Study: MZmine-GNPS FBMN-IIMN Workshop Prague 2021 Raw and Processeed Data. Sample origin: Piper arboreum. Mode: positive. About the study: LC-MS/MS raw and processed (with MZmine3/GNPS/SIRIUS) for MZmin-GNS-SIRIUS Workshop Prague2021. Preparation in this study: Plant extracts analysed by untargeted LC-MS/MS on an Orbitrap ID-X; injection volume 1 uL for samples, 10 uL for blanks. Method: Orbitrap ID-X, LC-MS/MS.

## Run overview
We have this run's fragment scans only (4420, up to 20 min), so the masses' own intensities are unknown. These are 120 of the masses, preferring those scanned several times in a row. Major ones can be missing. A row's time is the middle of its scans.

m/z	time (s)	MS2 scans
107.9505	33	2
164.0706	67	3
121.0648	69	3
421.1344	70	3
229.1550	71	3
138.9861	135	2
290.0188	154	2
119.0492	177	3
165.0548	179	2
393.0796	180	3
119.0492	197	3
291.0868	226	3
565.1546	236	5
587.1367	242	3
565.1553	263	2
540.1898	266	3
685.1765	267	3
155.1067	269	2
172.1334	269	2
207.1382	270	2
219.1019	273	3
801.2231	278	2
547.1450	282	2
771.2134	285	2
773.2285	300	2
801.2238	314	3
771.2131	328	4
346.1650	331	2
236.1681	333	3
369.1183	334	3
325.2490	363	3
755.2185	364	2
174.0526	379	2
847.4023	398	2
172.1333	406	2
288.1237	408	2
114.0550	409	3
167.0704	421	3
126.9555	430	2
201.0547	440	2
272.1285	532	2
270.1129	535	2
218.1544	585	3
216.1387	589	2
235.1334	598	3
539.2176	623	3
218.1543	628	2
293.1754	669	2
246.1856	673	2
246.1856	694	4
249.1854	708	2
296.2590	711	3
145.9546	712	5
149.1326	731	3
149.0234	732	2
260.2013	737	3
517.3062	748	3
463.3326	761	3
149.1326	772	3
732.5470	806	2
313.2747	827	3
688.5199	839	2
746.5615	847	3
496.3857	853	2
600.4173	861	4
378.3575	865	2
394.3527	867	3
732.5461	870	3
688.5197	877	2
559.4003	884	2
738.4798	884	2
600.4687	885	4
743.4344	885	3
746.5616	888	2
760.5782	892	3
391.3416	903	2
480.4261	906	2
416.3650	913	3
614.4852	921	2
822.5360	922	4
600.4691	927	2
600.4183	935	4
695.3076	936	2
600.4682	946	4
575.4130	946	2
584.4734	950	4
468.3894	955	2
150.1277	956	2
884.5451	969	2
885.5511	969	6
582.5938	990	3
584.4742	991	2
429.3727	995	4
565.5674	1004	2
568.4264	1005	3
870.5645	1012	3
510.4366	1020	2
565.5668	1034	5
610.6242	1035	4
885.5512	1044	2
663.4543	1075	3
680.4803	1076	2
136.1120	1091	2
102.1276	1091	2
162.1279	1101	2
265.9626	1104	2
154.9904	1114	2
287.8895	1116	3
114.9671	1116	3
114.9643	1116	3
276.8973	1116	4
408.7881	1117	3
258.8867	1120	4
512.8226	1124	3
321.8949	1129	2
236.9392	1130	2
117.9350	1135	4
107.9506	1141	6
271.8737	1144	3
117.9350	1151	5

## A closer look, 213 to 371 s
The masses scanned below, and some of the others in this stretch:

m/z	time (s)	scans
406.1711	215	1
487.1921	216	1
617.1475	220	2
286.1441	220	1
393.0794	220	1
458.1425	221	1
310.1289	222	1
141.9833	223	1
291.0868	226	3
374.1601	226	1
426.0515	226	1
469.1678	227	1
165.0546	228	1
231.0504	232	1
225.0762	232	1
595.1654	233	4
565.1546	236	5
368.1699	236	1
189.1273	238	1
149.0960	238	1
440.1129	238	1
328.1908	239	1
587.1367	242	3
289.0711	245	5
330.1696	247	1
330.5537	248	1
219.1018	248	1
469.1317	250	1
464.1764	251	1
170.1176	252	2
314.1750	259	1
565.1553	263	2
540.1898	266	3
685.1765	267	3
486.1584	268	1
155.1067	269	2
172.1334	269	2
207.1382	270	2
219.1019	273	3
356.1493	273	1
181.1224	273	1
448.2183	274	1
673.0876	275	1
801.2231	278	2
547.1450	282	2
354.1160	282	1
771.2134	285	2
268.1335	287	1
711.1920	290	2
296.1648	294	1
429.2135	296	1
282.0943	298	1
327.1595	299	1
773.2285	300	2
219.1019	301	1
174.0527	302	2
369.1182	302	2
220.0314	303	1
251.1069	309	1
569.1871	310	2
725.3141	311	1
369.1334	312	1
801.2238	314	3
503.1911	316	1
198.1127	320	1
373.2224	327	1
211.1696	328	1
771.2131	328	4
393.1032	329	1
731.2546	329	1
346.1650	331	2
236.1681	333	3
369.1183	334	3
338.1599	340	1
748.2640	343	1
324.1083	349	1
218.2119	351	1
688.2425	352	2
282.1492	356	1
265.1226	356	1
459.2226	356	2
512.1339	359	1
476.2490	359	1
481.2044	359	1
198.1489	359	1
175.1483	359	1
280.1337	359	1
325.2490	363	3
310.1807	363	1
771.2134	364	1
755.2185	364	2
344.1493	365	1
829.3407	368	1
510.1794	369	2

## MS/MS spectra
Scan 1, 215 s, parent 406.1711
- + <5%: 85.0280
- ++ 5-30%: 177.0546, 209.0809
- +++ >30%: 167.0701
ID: Likely formula C17H24O10 ([M+NH4]+, ion C17H28NO10+). Estimated probability 0.97.
Peak formulas, by exact mass: 167.0701 = C9H11O3+ | 177.0546 = C10H9O3+ | 209.0809 = C11H13O4+
Structure candidates for C17H24O10 [M+NH4]+, most likely first: 16% COc1cc(CCC(=O)O)cc(OC)c1OC1OC(CO)C(O)C(O)C1O (in silico) | 3% COc1cc(CCC(=O)OC2OC(CO)C(O)C(O)C2O)cc(OC)c1O (in silico) | 81% not listed

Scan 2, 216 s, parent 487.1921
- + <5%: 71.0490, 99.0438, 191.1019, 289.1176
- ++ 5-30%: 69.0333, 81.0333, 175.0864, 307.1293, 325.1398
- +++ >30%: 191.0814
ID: Composition C21H31N2O11+; not identified further. Estimated probability 0.94.
Peak formulas, by exact mass: 69.0333 = C4H5O+ | 81.0333 = C5H5O+ | 99.0438 = C5H7O2+ | 175.0864 = C10H11N2O+ | 191.0814 = C10H11N2O2+ | 307.1293 = C15H19N2O5+ | 325.1398 = C15H21N2O6+

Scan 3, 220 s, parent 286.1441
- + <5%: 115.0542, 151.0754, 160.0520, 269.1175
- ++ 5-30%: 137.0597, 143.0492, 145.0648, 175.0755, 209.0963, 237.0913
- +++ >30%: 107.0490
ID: Level 2: Coclaurine | C17H19NO3 | [M+H]+ | COc1cc2c(cc1O)C(Cc1ccc(O)cc1)NCC2.
Peak formulas, by exact mass: 107.0490 = C7H7O+ hydroxybenzyl | 115.0542 = C9H7+ | 137.0597 = C8H9O2+ | 143.0492 = C10H7O+ | 145.0648 = C10H9O+ | 151.0754 = C9H11O2+ | 175.0755 = C11H11O2+ | 209.0963 = C15H13O+ (C2H7NO2 lost) | 237.0913 = C16H13O2+ | 269.1175 = C17H17O3+ (NH3 lost)

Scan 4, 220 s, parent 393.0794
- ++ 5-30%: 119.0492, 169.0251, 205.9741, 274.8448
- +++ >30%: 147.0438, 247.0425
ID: Likely formula C16H18O10 ([M+Na]+, ion C16H18NaO10+). Estimated probability 0.98.
Peak formulas, by exact mass: 119.0492 = C8H7O+ | 147.0438 = C9H7O2+ | 169.0251 = C9H6NaO2+ | 247.0425 = C7H12NaO8+

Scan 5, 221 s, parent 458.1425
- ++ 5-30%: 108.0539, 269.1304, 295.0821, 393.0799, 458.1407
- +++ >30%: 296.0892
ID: Likely formula C21H25NO9 ([M+Na]+, ion C21H25NNaO9+). A better scan would help confirm this. Estimated probability 0.92.
Peak formulas, by exact mass: 296.0892 = C15H15NNaO4+ | 458.1407 = precursor
Structure candidates for C21H25NO9 [M+Na]+, most likely first: 13% O=C(NCCc1ccc(O)cc1)c1cc(O)ccc1OC1OC(CO)C(O)C(O)C1O (in silico) | 87% not listed

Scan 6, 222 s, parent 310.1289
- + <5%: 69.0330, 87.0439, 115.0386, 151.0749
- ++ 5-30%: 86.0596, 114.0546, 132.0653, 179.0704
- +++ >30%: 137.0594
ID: Composition C15H20NO6+; not identified further. Estimated probability 1.00.
Peak formulas, by exact mass: 86.0596 = C4H8NO+ | 114.0546 = C5H8NO2+ | 132.0653 = C5H10NO3+ | 137.0594 = C8H9O2+ | 179.0704 = C10H11O3+

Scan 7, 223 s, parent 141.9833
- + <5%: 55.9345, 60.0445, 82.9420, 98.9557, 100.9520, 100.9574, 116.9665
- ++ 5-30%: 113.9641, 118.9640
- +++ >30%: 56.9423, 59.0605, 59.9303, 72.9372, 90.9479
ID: Reads as inorganic or metal-containing ion. Estimated probability 0.80.

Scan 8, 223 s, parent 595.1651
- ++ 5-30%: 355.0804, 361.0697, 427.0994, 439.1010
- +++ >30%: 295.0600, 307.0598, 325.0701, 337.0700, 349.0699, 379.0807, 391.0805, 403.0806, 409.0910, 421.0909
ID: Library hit: Vicenin 2; C27H30O15; [M+H]+; O=c1cc(-c2ccc(O)cc2)oc2c(C3OC(CO)C(O)C(O)C3O)c(O)c(C3OC(CO)C(O)C(O)C3O)c(O)c12.
Peak formulas, by exact mass: 295.0600 = C17H11O5+ | 307.0598 = C18H11O5+ | 325.0701 = C18H13O6+ | 337.0700 = C19H13O6+ | 355.0804 = C19H15O7+ | 427.0994 = C22H19O9+

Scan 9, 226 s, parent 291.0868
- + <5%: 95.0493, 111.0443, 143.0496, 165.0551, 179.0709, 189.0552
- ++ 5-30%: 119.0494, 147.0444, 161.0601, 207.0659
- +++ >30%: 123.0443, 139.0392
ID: epicatechin, C15H14O6, [M+H]+, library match (level 2). SMILES Oc1cc(O)c2c(c1)OC(c1ccc(O)c(O)c1)C(O)C2 The spectrum does not separate it from 3`,4,4`,5,7-Pentahydroxyflavan (Oc1cc(O)c2c(c1)OC(c1ccc(O)c(O)c1)CC2O).
Peak formulas, by exact mass: 95.0493 = C6H7O+ | 119.0494 = C8H7O+ | 123.0443 = C7H7O2+ | 139.0392 = C7H7O3+ | 143.0496 = C10H7O+ | 147.0444 = C9H7O2+ | 161.0601 = C10H9O2+ | 165.0551 = C9H9O3+

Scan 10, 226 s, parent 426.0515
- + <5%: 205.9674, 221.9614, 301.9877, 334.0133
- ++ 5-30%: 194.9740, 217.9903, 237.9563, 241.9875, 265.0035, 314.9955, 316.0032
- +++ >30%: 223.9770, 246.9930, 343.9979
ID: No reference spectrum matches. Ranked ion formulas (unconfirmed): C17H17ClN3O6S+, score 0.08.

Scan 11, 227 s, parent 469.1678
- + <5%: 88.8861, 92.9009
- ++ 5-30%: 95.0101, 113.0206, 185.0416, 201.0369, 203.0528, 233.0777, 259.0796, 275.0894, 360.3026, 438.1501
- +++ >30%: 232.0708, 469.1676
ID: Tentatively COc1cc(C=CCO)cc(OC)c1OC(CO)COC1OC(CO)C(O)C(O)C1O or a related isomer (C20H30O11, [M+Na]+). Estimated probability 0.64.
Peak formulas, by exact mass: 95.0101 = C3H4NaO2+ | 113.0206 = C3H6NaO3+ | 185.0416 = C6H10NaO5+ | 201.0369 = C6H10NaO6+ | 203.0528 = C6H12NaO6+ | 232.0708 = C11H13NaO4+• | 233.0777 = C11H14NaO4+ | 259.0796 = C11H15O7+ | 275.0894 = C13H16NaO5+ | 469.1676 = precursor

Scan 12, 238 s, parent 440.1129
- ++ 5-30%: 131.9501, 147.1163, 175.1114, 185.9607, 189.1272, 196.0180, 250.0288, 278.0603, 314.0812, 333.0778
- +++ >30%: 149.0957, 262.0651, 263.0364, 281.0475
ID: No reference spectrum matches. Ranked ion formulas (unconfirmed): C18H22N3O8S+, score 0.78. The first would be C18H21N3O8S as [M+H]+. Under C18H22N3O8S+: peaks explained: 333.0778 C17H17O5S+, 281.0475 C13H13O5S+, 278.0603 C8H12N3O8+, 263.0364 C13H11O4S+, 189.1272 C13H17O+, 185.9607 C4N3O4S+, 175.1114 C12H15O+, 149.0957 C10H13O+, 147.1163 C11H15+.

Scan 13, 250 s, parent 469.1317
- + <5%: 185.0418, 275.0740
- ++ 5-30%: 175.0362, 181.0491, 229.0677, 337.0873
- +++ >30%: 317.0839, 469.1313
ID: Likely Gaultherin, COC(=O)c1ccccc1OC1OC(COC2OCC(O)C(O)C2O)C(O)C(O)C1O or a close isomer (C19H26O12, [M+Na]+). Estimated probability 0.88. Class: Organooxygen compounds.
Peak formulas, by exact mass: 175.0362 = C8H8NaO3+ | 181.0491 = C9H9O4+ | 229.0677 = C8H14NaO6+ | 317.0839 = C11H18NaO9+ | 337.0873 = C14H18NaO8+ | 469.1313 = precursor
Structure candidates for C19H26O12 [M+Na]+, most likely first: 40% Gaultherin, COC(=O)c1ccccc1OC1OC(COC2OCC(O)C(O)C2O)C(O)C(O)C1O | 60% not listed

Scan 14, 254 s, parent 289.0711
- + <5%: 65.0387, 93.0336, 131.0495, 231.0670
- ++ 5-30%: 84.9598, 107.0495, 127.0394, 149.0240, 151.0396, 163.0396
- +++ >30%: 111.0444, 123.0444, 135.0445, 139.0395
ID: Likely formula C15H12O6 ([M+H]+, ion C15H13O6+). A better scan would help confirm this. Estimated probability 0.74.
Peak formulas, by exact mass: 65.0387 = C5H5+ | 107.0495 = C7H7O+ | 111.0444 = C6H7O2+ | 123.0444 = C7H7O2+ | 127.0394 = C6H7O3+ | 131.0495 = C9H7O+ | 135.0445 = C8H7O2+ | 139.0395 = C7H7O3+
Structure candidates for C15H12O6 [M+H]+, most likely first: 4% Oc1ccc2c(c1)OC1c3c(O)cc(O)cc3OC2C1O | 4% O=C1Cc2c(O)cc(O)cc2OC1c1ccc(O)c(O)c1 | 3% O=C1c2cc(O)cc(O)c2OCC1c1ccc(O)c(O)c1 | 89% not listed

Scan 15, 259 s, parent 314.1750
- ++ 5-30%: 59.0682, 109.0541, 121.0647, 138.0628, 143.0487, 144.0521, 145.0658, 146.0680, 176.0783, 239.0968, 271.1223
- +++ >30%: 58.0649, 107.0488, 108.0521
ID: Likely Lotusine, COc1cc2c(cc1O)CC[N+](C)(C)C2Cc1ccc(O)cc1 or a close isomer (C19H24NO3, [M]+). A better scan would help confirm this. Estimated probability 0.84.
Peak formulas, by exact mass: 58.0649 = C3H8N+ | 107.0488 = C7H7O+ | 121.0647 = C8H9O+ | 143.0487 = C10H7O+
Structure candidates, most likely first: 24% Lotusine, COc1cc2c(cc1O)CC[N+](C)(C)C2Cc1ccc(O)cc1 as [M]+ | 11% Magnocurarine, COc1cc2c(cc1O)C(Cc1ccc([O-])cc1)[N+](C)(C)CC2 as [M]+ | 7% Oblongine, COc1ccc2c(c1O)C(Cc1ccc(O)cc1)[N+](C)(C)CC2 as [M]+ | 58% not listed

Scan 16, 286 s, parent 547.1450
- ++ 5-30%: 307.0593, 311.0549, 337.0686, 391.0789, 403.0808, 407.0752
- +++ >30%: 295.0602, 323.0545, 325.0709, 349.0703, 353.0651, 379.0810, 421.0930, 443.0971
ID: Likely formula C26H26O13 ([M+H]+, ion C26H27O13+). Estimated probability 0.76.
Peak formulas, by exact mass: 295.0602 = C17H11O5+ | 307.0593 = C18H11O5+ | 311.0549 = C17H11O6+ | 323.0545 = C18H11O6+ | 325.0709 = C18H13O6+ | 337.0686 = C19H13O6+ | 349.0703 = C20H13O6+ | 353.0651 = C19H13O7+ | 379.0810 = C21H15O7+ | 403.0808 = C23H15O7+ | 443.0971 = C22H19O10+

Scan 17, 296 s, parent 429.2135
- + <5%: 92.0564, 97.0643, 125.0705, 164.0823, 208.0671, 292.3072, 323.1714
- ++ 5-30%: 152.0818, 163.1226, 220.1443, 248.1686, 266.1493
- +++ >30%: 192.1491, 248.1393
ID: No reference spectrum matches. Ranked ion formulas (unconfirmed): C22H29N4O5+, score 0.61; C19H31N6NaO2P+, score 0.17. The first would be C22H28N4O5 as [M+H]+. Under C22H29N4O5+: fragments: 266.1493 C13H20N3O3+, 248.1393 C13H18N3O2+, 220.1443 C12H18N3O+, 192.1491 C11H18N3+, 163.1226 C10H15N2+, 152.0818 C7H10N3O+, 97.0643 C6H9O+.

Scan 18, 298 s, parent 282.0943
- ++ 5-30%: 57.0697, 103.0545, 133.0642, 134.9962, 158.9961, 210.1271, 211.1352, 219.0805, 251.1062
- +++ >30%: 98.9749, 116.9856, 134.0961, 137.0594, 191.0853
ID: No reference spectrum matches. Formula: undetermined. Small ions: 103.0545 C8H7+, 57.0697 C4H9+.

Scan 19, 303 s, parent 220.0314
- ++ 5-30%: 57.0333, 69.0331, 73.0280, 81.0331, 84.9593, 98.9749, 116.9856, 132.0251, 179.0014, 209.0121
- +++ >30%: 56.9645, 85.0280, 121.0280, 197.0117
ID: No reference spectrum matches. Formula: undetermined. Small ions: 85.0280 C4H5O2+, 73.0280 C3H5O2+, 69.0331 C4H5O+, 57.0333 C3H5O+.

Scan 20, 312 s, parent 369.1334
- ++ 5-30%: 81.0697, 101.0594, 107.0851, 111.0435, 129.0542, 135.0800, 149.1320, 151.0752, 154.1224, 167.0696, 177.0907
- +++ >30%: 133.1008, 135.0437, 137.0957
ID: Ion formula probably C21H21O6+. Estimated probability 0.69.
Peak formulas, by exact mass: 81.0697 = C6H9+ | 101.0594 = C5H9O2+ | 107.0851 = C8H11+ | 111.0435 = C6H7O2+ | 129.0542 = C6H9O3+ | 133.1008 = C10H13+ | 135.0437 = C8H7O2+ | 135.0800 = C9H11O+ | 137.0957 = C9H13O+ | 151.0752 = C9H11O2+ | 167.0696 = C9H11O3+ | 177.0907 = C11H13O2+

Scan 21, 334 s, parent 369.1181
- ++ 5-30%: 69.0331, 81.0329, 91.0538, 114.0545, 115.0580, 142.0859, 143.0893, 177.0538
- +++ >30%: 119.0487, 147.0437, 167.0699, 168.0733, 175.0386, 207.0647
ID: Tentatively Sinapoylhexoside, COc1cc(C=CC(=O)OC2OC(CO)C(O)C(O)C2O)cc(OC)c1O or a related isomer (C17H22O10, [M+H-H2O]+). Estimated probability 0.57.
Peak formulas, by exact mass: 69.0331 = C4H5O+ | 81.0329 = C5H5O+ | 91.0538 = C7H7+ | 119.0487 = C8H7O+ | 147.0437 = C9H7O2+ | 167.0699 = C9H11O3+ | 175.0386 = C10H7O3+ | 177.0538 = C10H9O3+ | 207.0647 = C11H11O4+

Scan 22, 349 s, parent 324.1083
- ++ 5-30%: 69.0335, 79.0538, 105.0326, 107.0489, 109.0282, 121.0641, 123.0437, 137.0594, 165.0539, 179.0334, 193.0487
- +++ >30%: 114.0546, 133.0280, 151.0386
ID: Composition C15H18NO7+; not identified further. Estimated probability 0.97.
Peak formulas, by exact mass: 69.0335 = C4H5O+ | 79.0538 = C6H7+ | 105.0326 = C7H5O+ | 107.0489 = C7H7O+ | 109.0282 = C6H5O2+ | 114.0546 = C5H8NO2+ | 121.0641 = C8H9O+ | 123.0437 = C7H7O2+ | 133.0280 = C8H5O2+ | 137.0594 = C8H9O2+ | 151.0386 = C8H7O3+ | 165.0539 = C9H9O3+ | 179.0334 = C9H7O4+ | 193.0487 = C10H9O4+

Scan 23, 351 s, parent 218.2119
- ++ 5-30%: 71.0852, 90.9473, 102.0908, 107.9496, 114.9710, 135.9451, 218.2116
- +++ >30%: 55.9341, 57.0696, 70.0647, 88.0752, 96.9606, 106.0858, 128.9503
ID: Composition C12H28NO2+; not identified further. Estimated probability 1.00.
Peak formulas, by exact mass: 57.0696 = C4H9+ | 70.0647 = C4H8N+ | 71.0852 = C5H11+ | 88.0752 = C4H10NO+ | 102.0908 = C5H12NO+ | 106.0858 = C4H12NO2+ | 218.2116 = precursor
Structure candidates, most likely first: 34% 2-[2-hydroxyethyl(octyl)amino]ethanol, CCCCCCCCN(CCO)CCO as [M+H]+ | 25% Dodecanoic acid, CCCCCCCCCCCC(=O)O as [M+NH4]+ | 41% not listed

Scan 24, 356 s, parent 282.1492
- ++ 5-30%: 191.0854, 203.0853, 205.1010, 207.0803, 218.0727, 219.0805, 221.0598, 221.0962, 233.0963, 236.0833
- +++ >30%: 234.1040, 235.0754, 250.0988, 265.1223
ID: Composition C18H20NO2+; not identified further. Estimated probability 1.00. Class: Aporphines.
Peak formulas, by exact mass: 191.0854 = C15H11+ (C3H9NO2 lost) | 203.0853 = C16H11+ | 205.1010 = C16H13+ (C2H7NO2 lost) | 207.0803 = C15H11O+ (C3H9NO lost) | 218.0727 = C16H10O+• | 219.0805 = C16H11O+ | 221.0962 = C16H13O+ (C2H7NO lost) | 233.0963 = C17H13O+ | 234.1040 = C17H14O+• | 236.0833 = C16H12O2+• | 250.0988 = C17H14O2+• | 265.1223 = C18H17O2+ (NH3 lost)

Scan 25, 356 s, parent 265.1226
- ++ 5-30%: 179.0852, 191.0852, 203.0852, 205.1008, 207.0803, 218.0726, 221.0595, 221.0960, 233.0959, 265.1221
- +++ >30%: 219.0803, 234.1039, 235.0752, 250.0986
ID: Composition C18H17O2+; not identified further. Estimated probability 1.00.
Peak formulas, by exact mass: 179.0852 = C14H11+ (C4H6O2 lost) | 191.0852 = C15H11+ (C3H6O2 lost) | 203.0852 = C16H11+ (C2H6O2 lost) | 205.1008 = C16H13+ (C2H4O2 lost) | 207.0803 = C15H11O+ (C3H6O lost) | 218.0726 = C16H10O+• | 219.0803 = C16H11O+ (C2H6O lost) | 221.0595 = C15H9O2+ (C3H8 lost) | 221.0960 = C16H13O+ (C2H4O lost) | 233.0959 = C17H13O+ (CH4O lost) | 234.1039 = C17H14O+• | 235.0752 = C16H11O2+ (C2H6 lost) | 250.0986 = C17H14O2+• | 265.1221 = precursor

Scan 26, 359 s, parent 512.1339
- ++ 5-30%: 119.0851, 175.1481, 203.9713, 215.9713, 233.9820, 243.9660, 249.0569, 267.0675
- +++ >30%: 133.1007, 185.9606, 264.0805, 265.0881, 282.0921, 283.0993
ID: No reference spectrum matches. Ranked ion formulas (unconfirmed): C21H26N3O10S+, score 0.10. Small ions: 133.1007 C10H13+, 119.0851 C9H11+.

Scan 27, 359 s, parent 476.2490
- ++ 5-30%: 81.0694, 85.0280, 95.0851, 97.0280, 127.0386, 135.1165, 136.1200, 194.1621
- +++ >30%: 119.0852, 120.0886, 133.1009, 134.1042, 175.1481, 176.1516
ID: Likely formula C22H34O10 ([M+NH4]+, ion C22H38NO10+). A better scan would help confirm this. Estimated probability 0.88.
Peak formulas, by exact mass: 81.0694 = C6H9+ | 85.0280 = C4H5O2+ | 95.0851 = C7H11+ | 97.0280 = C5H5O2+ | 119.0852 = C9H11+ | 127.0386 = C6H7O3+ | 133.1009 = C10H13+ | 135.1165 = C10H15+ | 175.1481 = C13H19+

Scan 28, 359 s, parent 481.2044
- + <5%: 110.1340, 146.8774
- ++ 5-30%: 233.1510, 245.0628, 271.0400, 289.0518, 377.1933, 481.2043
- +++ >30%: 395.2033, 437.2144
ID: Comes out with scan 27, and the two masses fit one molecule, C22H34O10, as [M+NH4]+ there and [M+Na]+ here. So this ion is probably C22H34NaO10+.
Peak formulas, by exact mass: 233.1510 = C13H22NaO2+ | 245.0628 = C8H14NaO7+ | 289.0518 = C9H14NaO9+ | 395.2033 = C19H32NaO7+ (C3H2O3 lost) | 437.2144 = C21H34NaO8+ (CO2 lost) | 481.2043 = precursor
Structure candidates for C22H34O10 [M+Na]+, most likely first: 35% CC1=CC(=O)CC(C)(C)C1CCC(C)OC1OC(COC(=O)CC(=O)O)C(O)C(O)C1O | 65% not listed

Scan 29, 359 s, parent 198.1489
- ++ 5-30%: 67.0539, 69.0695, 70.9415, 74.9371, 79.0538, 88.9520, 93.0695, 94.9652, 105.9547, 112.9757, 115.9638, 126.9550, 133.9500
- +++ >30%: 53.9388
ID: Composition C11H20NO2+; not identified further. A better scan would help confirm this. Some main peaks are unassigned, so the spectrum may be mixed.

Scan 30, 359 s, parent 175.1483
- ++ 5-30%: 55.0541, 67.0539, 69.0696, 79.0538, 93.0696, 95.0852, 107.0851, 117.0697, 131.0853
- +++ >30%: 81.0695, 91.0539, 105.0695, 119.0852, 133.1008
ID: Composition C13H19+; not identified further. Estimated probability 1.00.
Peak formulas, by exact mass: 55.0541 = C4H7+ | 67.0539 = C5H7+ | 69.0696 = C5H9+ | 79.0538 = C6H7+ (C7H12 lost) | 81.0695 = C6H9+ (C7H10 lost) | 91.0539 = C7H7+ (C6H12 lost) | 93.0696 = C7H9+ (C6H10 lost) | 95.0852 = C7H11+ (C6H8 lost) | 105.0695 = C8H9+ (C5H10 lost) | 107.0851 = C8H11+ (C5H8 lost) | 117.0697 = C9H9+ (C4H10 lost) | 119.0852 = C9H11+ (C4H8 lost) | 131.0853 = C10H11+ (C3H8 lost) | 133.1008 = C10H13+ (C3H6 lost)

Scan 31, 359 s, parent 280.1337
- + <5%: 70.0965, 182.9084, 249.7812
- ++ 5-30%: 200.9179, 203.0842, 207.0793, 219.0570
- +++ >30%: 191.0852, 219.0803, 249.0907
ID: [M+H]+, C18H17NO2, C1Oc2cc3c4c(c2O1)-c1ccccc1CC4N(C)CC3, Remerine [level 2].
Peak formulas, by exact mass: 191.0852 = C15H11+ (C3H7NO2 lost) | 203.0842 = C16H11+ (C2H7NO2 lost) | 207.0793 = C15H11O+ (C3H7NO lost) | 219.0803 = C16H11O+ (C2H7NO lost) | 249.0907 = C17H13O2+ (CH5N lost)

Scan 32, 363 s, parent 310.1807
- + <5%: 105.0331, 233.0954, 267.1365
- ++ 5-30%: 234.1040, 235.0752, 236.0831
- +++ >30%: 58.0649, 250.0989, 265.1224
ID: Composition C20H24NO2+; not identified further. Estimated probability 1.00.
Peak formulas, by exact mass: 58.0649 = C3H8N+ | 234.1040 = C17H14O+• | 250.0989 = C17H14O2+• | 265.1224 = C18H17O2+ (C2H7N lost)

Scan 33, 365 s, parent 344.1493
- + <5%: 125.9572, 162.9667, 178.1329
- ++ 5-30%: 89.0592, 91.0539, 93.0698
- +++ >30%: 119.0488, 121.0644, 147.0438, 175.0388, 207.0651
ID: N-trans-Sinapoyltyramine, C19H21NO5, [M+H]+, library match (level 2). SMILES COc1cc(C=CC(=O)NCCc2ccc(O)cc2)cc(OC)c1O.
Peak formulas, by exact mass: 91.0539 = C7H7+ benzyl/tropylium | 93.0698 = C7H9+ | 119.0488 = C8H7O+ | 121.0644 = C8H9O+ from *CCc1ccc(O)cc1 | 147.0438 = C9H7O2+ coumaroyl acylium | 175.0388 = C10H7O3+ | 207.0651 = C11H11O4+ from *C(=O)C=Cc1cc(OC)c(O)c(OC)c1

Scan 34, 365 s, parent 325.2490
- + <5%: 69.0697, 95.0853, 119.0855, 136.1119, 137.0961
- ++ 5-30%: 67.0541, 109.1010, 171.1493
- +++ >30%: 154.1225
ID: Likely formula C18H32N2O3 ([M+H]+, ion C18H33N2O3+). Estimated probability 0.86.
Peak formulas, by exact mass: 67.0541 = C5H7+ | 69.0697 = C5H9+ | 109.1010 = C8H13+ | 154.1225 = C9H16NO+ | 171.1493 = C9H19N2O+

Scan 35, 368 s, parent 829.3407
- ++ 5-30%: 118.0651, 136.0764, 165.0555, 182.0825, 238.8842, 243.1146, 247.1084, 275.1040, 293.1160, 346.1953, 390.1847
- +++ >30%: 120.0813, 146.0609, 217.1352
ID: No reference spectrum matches. Formula: undetermined. Small ions: 118.0651 C8H8N+.

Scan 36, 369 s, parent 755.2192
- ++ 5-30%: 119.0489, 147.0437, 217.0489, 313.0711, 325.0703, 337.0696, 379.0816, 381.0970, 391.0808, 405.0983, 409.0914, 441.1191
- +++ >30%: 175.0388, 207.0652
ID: Likely formula C37H38O17 ([M+H]+, ion C37H39O17+). Estimated probability 0.94.
Peak formulas, by exact mass: 119.0489 = C8H7O+ | 147.0437 = C9H7O2+ | 175.0388 = C10H7O3+ | 207.0652 = C11H11O4+ | 217.0489 = C12H9O4+ | 313.0711 = C17H13O6+ | 325.0703 = C18H13O6+ | 337.0696 = C19H13O6+ | 379.0816 = C21H15O7+ | 381.0970 = C21H17O7+ | 391.0808 = C22H15O7+ | 409.0914 = C22H17O8+

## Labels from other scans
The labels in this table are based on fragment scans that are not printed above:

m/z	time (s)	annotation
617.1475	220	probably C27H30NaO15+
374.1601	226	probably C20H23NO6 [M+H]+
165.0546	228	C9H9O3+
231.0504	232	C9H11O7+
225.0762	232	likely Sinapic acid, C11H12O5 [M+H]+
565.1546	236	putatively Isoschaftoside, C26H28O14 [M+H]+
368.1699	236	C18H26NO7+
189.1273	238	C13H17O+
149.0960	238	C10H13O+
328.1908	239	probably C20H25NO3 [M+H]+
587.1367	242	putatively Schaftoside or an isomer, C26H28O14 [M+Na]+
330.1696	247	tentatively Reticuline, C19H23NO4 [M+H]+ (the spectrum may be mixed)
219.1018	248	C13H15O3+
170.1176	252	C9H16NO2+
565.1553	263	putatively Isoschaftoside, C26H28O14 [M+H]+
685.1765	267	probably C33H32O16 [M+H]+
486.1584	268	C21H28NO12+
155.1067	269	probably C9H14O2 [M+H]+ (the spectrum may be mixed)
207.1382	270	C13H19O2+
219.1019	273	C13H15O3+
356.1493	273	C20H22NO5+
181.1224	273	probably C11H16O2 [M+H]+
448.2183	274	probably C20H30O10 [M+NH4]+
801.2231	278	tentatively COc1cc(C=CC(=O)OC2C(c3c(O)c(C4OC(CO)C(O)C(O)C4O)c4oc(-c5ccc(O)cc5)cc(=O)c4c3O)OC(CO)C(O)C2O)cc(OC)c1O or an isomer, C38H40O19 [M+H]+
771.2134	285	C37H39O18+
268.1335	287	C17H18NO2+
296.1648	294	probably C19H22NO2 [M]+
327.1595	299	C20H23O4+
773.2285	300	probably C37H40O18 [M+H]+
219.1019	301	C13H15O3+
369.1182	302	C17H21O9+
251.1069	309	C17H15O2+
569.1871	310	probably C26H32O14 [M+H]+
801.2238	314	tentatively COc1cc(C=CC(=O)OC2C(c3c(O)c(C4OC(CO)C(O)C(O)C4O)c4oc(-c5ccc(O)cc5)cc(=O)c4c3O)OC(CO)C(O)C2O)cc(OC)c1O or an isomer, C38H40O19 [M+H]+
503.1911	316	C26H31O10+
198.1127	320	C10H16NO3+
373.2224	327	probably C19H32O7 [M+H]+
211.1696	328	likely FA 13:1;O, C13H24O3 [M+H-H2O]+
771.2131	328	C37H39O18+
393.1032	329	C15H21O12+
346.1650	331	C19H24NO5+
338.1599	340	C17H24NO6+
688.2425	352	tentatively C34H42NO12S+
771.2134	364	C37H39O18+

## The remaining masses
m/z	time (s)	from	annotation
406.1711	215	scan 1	probably C17H24O10 [M+NH4]+
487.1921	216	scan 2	C21H31N2O11+
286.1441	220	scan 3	putatively Coclaurine, C17H19NO3 [M+H]+
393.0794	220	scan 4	probably C16H18O10 [M+Na]+
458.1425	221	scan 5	probably C21H25NO9 [M+Na]+
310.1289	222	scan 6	C15H20NO6+
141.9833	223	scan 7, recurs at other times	probably an inorganic or metal-containing ion (perhaps background, or a peak's tail)
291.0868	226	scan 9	putatively epicatechin or an isomer, C15H14O6 [M+H]+
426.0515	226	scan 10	unassigned
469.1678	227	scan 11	tentatively COc1cc(C=CCO)cc(OC)c1OC(CO)COC1OC(CO)C(O)C(O)C1O or an isomer, C20H30O11 [M+Na]+
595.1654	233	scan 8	putatively Vicenin 2, C27H30O15 [M+H]+
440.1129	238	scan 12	unassigned
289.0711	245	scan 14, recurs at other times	probably C15H12O6 [M+H]+ (perhaps background, or a peak's tail)
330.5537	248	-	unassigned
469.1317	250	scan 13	likely Gaultherin or an isomer, C19H26O12 [M+Na]+
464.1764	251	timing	probably [M+NH4]+ of the molecule that gives 469.1317 (likely Gaultherin or an isomer)
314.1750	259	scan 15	likely Lotusine or an isomer, C19H24NO3 [M]+
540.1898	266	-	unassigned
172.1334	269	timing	probably [M+NH4]+ of the molecule that gives 155.1067 (C9H14O2)
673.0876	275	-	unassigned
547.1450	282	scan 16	probably C26H26O13 [M+H]+
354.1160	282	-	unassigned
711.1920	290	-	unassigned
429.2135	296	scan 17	unassigned
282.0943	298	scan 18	unassigned
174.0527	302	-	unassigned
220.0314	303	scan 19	unassigned
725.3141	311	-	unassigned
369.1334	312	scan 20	tentatively C21H21O6+
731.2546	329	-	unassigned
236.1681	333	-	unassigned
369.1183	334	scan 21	tentatively Sinapoylhexoside or an isomer, C17H22O10 [M+H-H2O]+
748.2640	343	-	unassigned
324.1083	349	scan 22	C15H18NO7+
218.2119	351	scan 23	C12H28NO2+
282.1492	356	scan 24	C18H20NO2+
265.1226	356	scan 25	C18H17O2+
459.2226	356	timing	probably [M+H]+ of the molecule that gives 476.2490 (C22H34O10)
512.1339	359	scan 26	unassigned
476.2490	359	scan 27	probably C22H34O10 [M+NH4]+
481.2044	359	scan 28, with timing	probably [M+Na]+ of the molecule that gives 476.2490 (C22H34O10)
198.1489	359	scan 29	probably C11H20NO2+ (the spectrum may be mixed)
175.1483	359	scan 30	C13H19+
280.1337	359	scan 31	putatively Remerine, C18H17NO2 [M+H]+
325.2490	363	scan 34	probably C18H32N2O3 [M+H]+
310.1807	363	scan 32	C20H24NO2+
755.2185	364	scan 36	probably C37H38O17 [M+H]+
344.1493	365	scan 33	putatively N-trans-Sinapoyltyramine, C19H21NO5 [M+H]+
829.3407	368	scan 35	unassigned
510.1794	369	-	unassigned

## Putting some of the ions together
- At 250 s, 2 masses probably come from one molecule, likely Gaultherin or an isomer (C19H26O12): 469.1317 [M+Na]+ and 464.1764 [M+NH4]+.
- At 269 s, 2 masses probably come from one molecule, C9H14O2: 155.1067 [M+H]+ and 172.1334 [M+NH4]+.
- At 359 s, 3 masses probably come from one molecule, C22H34O10: 476.2490 [M+NH4]+, 459.2226 [M+H]+ and 481.2044 [M+Na]+.